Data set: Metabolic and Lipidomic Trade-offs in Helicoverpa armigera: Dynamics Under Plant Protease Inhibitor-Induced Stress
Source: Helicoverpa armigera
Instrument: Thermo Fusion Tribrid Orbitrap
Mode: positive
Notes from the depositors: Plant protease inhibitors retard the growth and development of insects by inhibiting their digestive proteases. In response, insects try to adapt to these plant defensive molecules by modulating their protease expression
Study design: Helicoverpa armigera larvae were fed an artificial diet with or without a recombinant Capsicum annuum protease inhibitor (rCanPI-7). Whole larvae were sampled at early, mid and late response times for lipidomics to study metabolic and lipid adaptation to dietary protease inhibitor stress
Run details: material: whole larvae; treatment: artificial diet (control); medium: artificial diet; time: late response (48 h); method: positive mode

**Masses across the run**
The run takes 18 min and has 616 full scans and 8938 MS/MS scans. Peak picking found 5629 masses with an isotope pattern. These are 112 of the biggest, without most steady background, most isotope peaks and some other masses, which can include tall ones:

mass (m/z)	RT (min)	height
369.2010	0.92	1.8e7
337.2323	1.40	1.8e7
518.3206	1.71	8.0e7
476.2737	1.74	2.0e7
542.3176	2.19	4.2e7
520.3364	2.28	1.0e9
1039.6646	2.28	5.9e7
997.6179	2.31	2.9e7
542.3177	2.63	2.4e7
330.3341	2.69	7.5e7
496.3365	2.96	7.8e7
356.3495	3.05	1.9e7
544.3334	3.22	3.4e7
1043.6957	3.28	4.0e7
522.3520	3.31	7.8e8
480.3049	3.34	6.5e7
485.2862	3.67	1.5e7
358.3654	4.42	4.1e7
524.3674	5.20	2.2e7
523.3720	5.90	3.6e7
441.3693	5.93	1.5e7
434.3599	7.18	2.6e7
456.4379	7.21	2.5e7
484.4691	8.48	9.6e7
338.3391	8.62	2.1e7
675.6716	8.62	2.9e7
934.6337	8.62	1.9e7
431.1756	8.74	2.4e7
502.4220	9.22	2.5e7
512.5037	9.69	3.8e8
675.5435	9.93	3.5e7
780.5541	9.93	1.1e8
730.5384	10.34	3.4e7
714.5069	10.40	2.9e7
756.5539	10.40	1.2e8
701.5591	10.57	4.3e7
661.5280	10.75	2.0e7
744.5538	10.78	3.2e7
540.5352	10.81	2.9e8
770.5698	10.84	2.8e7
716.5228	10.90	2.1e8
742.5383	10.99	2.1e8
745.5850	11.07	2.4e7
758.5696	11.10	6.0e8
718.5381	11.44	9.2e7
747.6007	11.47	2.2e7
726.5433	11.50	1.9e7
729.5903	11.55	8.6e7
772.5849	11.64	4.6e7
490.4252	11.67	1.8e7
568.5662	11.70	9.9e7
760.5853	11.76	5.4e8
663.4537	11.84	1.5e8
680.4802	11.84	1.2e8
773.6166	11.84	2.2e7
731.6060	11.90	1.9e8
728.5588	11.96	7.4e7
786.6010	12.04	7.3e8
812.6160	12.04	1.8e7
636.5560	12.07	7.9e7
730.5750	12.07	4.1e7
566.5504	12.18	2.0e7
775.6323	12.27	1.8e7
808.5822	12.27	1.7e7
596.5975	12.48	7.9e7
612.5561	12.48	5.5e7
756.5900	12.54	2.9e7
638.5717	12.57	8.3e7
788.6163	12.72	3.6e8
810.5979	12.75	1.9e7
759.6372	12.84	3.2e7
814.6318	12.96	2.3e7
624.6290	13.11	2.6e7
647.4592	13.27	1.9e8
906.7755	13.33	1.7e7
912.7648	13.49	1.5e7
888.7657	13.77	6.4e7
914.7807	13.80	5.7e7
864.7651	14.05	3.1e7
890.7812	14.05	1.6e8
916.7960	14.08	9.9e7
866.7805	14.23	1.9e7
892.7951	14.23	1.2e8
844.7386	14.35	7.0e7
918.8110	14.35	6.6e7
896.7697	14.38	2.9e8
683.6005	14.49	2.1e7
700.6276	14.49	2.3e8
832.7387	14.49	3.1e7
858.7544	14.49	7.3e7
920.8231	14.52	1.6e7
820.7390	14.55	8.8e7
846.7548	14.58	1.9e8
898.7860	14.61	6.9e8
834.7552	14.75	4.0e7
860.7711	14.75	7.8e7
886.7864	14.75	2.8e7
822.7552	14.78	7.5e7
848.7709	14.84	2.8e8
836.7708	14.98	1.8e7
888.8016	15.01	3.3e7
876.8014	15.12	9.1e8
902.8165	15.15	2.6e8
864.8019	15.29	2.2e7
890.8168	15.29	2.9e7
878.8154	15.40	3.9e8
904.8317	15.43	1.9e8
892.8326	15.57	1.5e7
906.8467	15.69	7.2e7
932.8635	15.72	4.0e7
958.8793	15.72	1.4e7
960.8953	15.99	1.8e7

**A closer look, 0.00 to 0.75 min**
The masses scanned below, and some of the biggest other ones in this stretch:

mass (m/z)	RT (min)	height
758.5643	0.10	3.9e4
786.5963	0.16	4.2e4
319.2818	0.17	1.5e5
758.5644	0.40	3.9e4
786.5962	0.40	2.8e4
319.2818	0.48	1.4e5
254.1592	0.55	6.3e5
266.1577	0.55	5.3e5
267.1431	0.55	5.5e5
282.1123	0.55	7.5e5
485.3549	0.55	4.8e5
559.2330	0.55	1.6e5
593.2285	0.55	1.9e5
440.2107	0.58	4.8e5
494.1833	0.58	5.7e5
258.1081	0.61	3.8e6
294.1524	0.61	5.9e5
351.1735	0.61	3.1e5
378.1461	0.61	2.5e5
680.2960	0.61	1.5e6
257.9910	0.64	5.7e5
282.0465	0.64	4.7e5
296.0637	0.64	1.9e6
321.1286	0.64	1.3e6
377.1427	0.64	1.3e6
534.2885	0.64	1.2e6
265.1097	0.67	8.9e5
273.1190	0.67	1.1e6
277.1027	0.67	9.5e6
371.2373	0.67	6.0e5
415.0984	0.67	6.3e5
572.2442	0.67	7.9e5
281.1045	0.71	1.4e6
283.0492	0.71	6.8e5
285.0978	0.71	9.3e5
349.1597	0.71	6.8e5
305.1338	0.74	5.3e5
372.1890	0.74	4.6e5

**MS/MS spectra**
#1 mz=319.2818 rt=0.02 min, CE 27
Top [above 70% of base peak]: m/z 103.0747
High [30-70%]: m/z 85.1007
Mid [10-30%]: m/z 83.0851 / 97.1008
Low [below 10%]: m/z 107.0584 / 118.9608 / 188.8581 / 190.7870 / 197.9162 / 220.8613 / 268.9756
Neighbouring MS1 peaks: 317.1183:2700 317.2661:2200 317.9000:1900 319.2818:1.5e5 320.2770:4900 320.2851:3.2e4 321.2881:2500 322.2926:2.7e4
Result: Ion C18H39O4+, likely [M+H]+ of C18H38O4; structure open. Class: Organooxygen compounds.
Annotated peaks: 103.0747: C5H11O2+; 97.1008: C7H13+; 85.1007: C6H13+; 83.0851: C6H11+
Structure candidates for C18H38O4 [M+H]+, most likely first: 11% 1-[2-[2-(2-methoxyethoxy)ethoxy]ethoxy]undecane, CCCCCCCCCCCOCCOCCOCCOC; 89% something else

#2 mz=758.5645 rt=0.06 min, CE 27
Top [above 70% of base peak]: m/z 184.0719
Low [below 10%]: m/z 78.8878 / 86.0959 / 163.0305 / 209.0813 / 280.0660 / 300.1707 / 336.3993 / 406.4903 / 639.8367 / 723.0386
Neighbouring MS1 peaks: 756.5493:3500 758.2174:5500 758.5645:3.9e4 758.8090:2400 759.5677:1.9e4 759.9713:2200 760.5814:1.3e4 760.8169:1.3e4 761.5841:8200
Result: Lipid: PC 34:2 (C42H80NO8P, [M+H]+).
Annotated peaks: 184.0719: C5H15NO4P+

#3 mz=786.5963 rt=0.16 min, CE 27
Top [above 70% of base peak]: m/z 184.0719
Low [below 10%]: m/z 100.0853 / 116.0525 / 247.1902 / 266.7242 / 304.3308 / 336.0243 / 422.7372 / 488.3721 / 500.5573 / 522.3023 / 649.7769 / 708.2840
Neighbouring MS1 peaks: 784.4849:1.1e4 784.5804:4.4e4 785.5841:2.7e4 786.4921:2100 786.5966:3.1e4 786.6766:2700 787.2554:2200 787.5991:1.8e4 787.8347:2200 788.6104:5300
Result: Lipid: PC 36:2 (C44H84NO8P, [M+H]+).
Annotated peaks: 184.0719: C5H15NO4P+

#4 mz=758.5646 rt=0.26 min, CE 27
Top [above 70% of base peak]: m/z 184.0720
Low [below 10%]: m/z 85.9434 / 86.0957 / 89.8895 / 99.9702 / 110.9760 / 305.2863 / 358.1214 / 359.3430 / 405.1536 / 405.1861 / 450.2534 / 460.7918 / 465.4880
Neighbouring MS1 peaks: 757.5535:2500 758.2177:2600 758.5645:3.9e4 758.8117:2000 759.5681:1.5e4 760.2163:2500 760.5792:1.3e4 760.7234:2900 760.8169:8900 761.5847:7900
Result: phosphatidylcholine; PC 34:2; C42H80NO8P; [M+H]+. Sum composition; the individual chains are not resolved.
Annotated peaks: 184.0720: C5H15NO4P+; 86.0957: C5H12N+

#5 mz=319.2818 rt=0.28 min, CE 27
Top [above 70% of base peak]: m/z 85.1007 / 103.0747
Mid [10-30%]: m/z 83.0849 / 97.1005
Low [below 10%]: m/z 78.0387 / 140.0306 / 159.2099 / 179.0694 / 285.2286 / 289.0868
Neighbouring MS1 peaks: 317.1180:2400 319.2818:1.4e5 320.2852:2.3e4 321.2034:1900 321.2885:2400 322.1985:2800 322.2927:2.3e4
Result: Ion C18H39O4+, likely [M+H]+ of C18H38O4; structure open.
Annotated peaks: 103.0747: C5H11O2+; 97.1005: C7H13+; 85.1007: C6H13+; 83.0849: C6H11+
Structure candidates for C18H38O4 [M+H]+, most likely first: 11% 1-[2-[2-(2-methoxyethoxy)ethoxy]ethoxy]undecane, CCCCCCCCCCCOCCOCCOCCOC; 89% something else

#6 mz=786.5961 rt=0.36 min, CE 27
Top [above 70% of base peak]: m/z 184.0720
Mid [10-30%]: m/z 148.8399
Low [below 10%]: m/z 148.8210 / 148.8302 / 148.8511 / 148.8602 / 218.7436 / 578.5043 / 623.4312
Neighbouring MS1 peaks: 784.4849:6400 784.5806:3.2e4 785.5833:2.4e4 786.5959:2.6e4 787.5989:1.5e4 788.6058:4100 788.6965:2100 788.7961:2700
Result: Lipid: PC 36:2 (C44H84NO8P, [M+H]+). Only the total of carbons and double bonds is known.
Annotated peaks: 184.0720: C5H15NO4P+

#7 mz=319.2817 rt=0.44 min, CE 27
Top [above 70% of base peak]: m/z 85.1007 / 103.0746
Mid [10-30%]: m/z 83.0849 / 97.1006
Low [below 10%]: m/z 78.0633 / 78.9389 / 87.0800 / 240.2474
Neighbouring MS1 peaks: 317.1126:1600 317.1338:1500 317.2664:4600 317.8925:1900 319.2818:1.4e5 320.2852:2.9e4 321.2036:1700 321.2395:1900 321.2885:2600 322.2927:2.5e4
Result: Ion C18H39O4+, likely [M+H]+ of C18H38O4; structure open. Class: Organooxygen compounds.
Annotated peaks: 103.0746: C5H11O2+; 97.1006: C7H13+; 87.0800: C5H11O+; 85.1007: C6H13+; 83.0849: C6H11+
Structure candidates for C18H38O4 [M+H]+, most likely first: 11% 1-[2-[2-(2-methoxyethoxy)ethoxy]ethoxy]undecane, CCCCCCCCCCCOCCOCCOCCOC; 89% something else

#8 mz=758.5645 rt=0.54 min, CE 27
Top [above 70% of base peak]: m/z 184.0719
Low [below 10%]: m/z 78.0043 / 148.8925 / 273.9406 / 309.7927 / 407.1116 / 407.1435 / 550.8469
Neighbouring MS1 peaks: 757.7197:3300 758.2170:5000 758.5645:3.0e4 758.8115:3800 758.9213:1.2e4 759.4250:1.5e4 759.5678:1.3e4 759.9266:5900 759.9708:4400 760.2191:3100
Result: [M+H]+ of PC 34:2, C42H80NO8P (rule-based lipid annotation). Only the total of carbons and double bonds is known.
Annotated peaks: 184.0719: C5H15NO4P+

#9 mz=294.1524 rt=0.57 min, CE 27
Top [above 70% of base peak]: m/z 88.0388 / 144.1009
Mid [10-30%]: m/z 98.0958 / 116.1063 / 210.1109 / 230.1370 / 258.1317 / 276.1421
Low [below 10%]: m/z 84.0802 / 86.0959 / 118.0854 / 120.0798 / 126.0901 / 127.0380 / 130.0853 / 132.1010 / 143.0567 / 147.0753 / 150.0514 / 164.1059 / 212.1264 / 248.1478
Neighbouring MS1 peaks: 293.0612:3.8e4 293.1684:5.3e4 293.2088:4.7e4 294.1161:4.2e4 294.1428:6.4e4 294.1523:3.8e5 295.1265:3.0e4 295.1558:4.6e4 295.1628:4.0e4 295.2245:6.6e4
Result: Ion C12H24NO7+, likely [M+H]+ of C12H23NO7; structure open. Class: Carboxylic acids and derivatives.
Annotated peaks: 276.1421: C12H22NO6+ (loss of H2O); 258.1317: C12H20NO5+ (loss of 2 H2O); 248.1478: C11H22NO5+ (loss of CH2O2); 230.1370: C11H20NO4+ (loss of CH2O2 + H2O); 212.1264: C11H18NO3+; 210.1109: C11H16NO3+; 164.1059: C10H14NO+; 144.1009: C7H14NO2+; 132.1010: C6H14NO2+; 118.0854: C5H12NO2+; 116.1063: C6H14NO+; 98.0958: C6H12N+; 88.0388: C3H6NO2+; 86.0959: C5H12N+; 84.0802: C5H10N+

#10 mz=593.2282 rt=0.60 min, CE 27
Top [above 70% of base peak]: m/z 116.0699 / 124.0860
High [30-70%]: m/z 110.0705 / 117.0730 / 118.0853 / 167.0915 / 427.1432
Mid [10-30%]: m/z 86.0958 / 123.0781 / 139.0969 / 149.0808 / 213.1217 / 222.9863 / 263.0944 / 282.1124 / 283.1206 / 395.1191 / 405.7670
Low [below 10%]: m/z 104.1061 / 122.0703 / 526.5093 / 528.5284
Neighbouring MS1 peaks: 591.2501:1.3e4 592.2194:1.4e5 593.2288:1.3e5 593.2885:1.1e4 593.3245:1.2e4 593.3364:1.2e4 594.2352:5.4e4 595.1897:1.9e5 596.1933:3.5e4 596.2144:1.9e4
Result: By mass alone: 118.0853 C5H12NO2+, 116.0699 C5H10NO2+, 104.1061 C5H14NO+, 86.0958 C5H12N+. Tentative formulas, best first: C23H37N4O14+ 0.09.

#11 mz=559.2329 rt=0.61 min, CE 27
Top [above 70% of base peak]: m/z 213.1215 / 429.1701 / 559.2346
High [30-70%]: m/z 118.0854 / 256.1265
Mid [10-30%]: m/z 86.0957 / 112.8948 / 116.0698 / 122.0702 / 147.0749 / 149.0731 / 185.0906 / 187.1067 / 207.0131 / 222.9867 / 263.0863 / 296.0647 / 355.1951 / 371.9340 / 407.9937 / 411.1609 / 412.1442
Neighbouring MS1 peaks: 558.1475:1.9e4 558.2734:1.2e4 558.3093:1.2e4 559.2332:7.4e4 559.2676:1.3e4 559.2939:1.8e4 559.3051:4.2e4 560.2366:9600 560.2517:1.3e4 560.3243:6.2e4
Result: By mass alone: 147.0749 C5H11N2O3+, 118.0854 C5H12NO2+, 116.0698 C5H10NO2+, 86.0957 C5H12N+.

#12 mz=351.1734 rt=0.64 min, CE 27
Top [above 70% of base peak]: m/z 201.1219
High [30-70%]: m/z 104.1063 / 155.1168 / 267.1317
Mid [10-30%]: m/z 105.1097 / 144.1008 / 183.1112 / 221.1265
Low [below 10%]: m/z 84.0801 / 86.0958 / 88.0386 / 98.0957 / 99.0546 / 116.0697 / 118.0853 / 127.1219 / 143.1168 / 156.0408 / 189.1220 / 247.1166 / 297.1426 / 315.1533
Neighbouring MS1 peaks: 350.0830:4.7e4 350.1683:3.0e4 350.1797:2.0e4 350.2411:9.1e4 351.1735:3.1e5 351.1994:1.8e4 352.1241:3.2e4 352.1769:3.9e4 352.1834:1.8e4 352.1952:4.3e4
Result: By mass alone: 127.1219 C7H15N2+, 118.0853 C5H12NO2+, 104.1063 C5H14NO+, 98.0957 C6H12N+, 86.0958 C5H12N+, 84.0801 C5H10N+. Often a marker: 104.1063 (choline); isomers are possible. Tentative formulas, best first: C14H27N2O8+ 0.08.

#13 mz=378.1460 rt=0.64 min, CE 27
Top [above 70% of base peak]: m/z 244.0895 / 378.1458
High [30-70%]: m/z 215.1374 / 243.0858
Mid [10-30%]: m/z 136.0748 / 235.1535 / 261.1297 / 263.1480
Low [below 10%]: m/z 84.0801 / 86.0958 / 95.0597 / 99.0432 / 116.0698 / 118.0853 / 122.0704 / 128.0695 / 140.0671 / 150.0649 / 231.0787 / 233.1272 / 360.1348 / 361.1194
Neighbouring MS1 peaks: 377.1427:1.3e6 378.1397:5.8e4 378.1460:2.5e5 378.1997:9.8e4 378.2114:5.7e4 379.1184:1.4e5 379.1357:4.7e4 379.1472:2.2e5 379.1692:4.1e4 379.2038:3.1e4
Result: [M+H]+ of C17H20N4O6; best candidate, uncertain: Riboflavin, Cc1cc2nc3c(=O)[nH]c(=O)nc-3n(CC(O)C(O)C(O)CO)c2cc1C. The selected precursor is its M+1 isotope peak. The spectrum may be mixed.

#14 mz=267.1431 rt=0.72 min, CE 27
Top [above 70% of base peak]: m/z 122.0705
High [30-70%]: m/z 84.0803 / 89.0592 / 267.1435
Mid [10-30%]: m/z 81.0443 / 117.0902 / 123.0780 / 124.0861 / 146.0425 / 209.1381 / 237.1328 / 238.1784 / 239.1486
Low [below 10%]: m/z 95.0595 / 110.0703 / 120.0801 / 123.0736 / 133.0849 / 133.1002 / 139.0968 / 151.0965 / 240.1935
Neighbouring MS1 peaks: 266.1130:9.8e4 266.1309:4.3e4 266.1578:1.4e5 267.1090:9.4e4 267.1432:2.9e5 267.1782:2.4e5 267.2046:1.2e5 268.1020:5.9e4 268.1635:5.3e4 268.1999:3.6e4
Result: Tentative composition C12H19N4O3+. The spectrum may be mixed.
Annotated peaks: 267.1435: precursor; 239.1486: C11H19N4O2+ (loss of CO); 237.1328: C11H17N4O2+ (loss of CH2O); 209.1381: C10H17N4O+ (loss of C2H2O2); 151.0965: C7H11N4+; 139.0968: C6H11N4+; 124.0861: C6H10N3+; 122.0705: C6H8N3+; 120.0801: C8H10N+; 117.0902: C6H13O2+; 110.0703: C5H8N3+; 84.0803: C5H10N+; 81.0443: C4H5N2+

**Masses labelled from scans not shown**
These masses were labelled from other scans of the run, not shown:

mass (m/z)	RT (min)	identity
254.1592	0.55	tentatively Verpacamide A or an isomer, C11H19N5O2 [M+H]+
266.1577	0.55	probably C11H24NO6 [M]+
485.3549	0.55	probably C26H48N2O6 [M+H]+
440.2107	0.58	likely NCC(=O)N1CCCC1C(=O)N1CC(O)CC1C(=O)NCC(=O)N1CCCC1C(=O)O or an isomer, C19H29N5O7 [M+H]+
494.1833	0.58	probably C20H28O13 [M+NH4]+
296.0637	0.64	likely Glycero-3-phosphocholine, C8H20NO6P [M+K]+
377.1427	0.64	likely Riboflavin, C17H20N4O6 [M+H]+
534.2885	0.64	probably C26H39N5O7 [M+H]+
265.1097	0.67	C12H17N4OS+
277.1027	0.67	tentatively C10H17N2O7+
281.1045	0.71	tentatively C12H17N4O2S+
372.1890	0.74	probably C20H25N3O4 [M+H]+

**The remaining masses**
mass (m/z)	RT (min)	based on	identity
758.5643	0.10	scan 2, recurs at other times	PC 34:2, C42H80NO8P [M+H]+ (perhaps background, or a peak's tail)
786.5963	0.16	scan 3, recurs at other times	PC 36:2, C44H84NO8P [M+H]+ (perhaps background, or a peak's tail)
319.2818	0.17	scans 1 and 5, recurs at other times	probably C18H38O4 [M+H]+ (perhaps background, or a peak's tail)
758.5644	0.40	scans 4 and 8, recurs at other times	PC 34:2, C42H80NO8P [M+H]+ (perhaps background, or a peak's tail)
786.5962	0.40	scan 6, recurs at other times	PC 36:2, C44H84NO8P [M+H]+ (perhaps background, or a peak's tail)
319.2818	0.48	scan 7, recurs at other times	probably C18H38O4 [M+H]+ (perhaps background, or a peak's tail)
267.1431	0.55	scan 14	tentatively C12H19N4O3+ (the spectrum may be mixed)
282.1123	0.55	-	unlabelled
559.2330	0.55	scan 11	unlabelled
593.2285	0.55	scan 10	unlabelled
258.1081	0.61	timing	probably [M+H]+ of the molecule that gives 296.0637 (likely Glycero-3-phosphocholine)
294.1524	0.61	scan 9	probably C12H23NO7 [M+H]+
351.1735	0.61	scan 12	unlabelled
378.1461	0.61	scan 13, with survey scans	probably an isotope peak of 377.1427
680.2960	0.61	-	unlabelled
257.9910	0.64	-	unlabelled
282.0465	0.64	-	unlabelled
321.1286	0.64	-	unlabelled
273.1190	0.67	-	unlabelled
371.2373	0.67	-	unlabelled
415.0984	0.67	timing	probably [M+K]+ of the molecule that gives 377.1427 (likely Riboflavin)
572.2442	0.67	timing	probably [M+K]+ of the molecule that gives 534.2885 (C26H39N5O7)
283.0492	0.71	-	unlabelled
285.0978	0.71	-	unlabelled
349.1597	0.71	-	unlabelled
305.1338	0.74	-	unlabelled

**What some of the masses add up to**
- At 0.64 min, 2 masses probably come from one molecule, likely Glycero-3-phosphocholine (C8H20NO6P): 296.0637 [M+K]+ and 258.1081 [M+H]+.
- At 0.64 min, 2 masses probably come from one molecule, likely Riboflavin (C17H20N4O6): 377.1427 [M+H]+ and 415.0984 [M+K]+.
- At 0.64 min, 2 masses probably come from one molecule, C26H39N5O7: 534.2885 [M+H]+ and 572.2442 [M+K]+.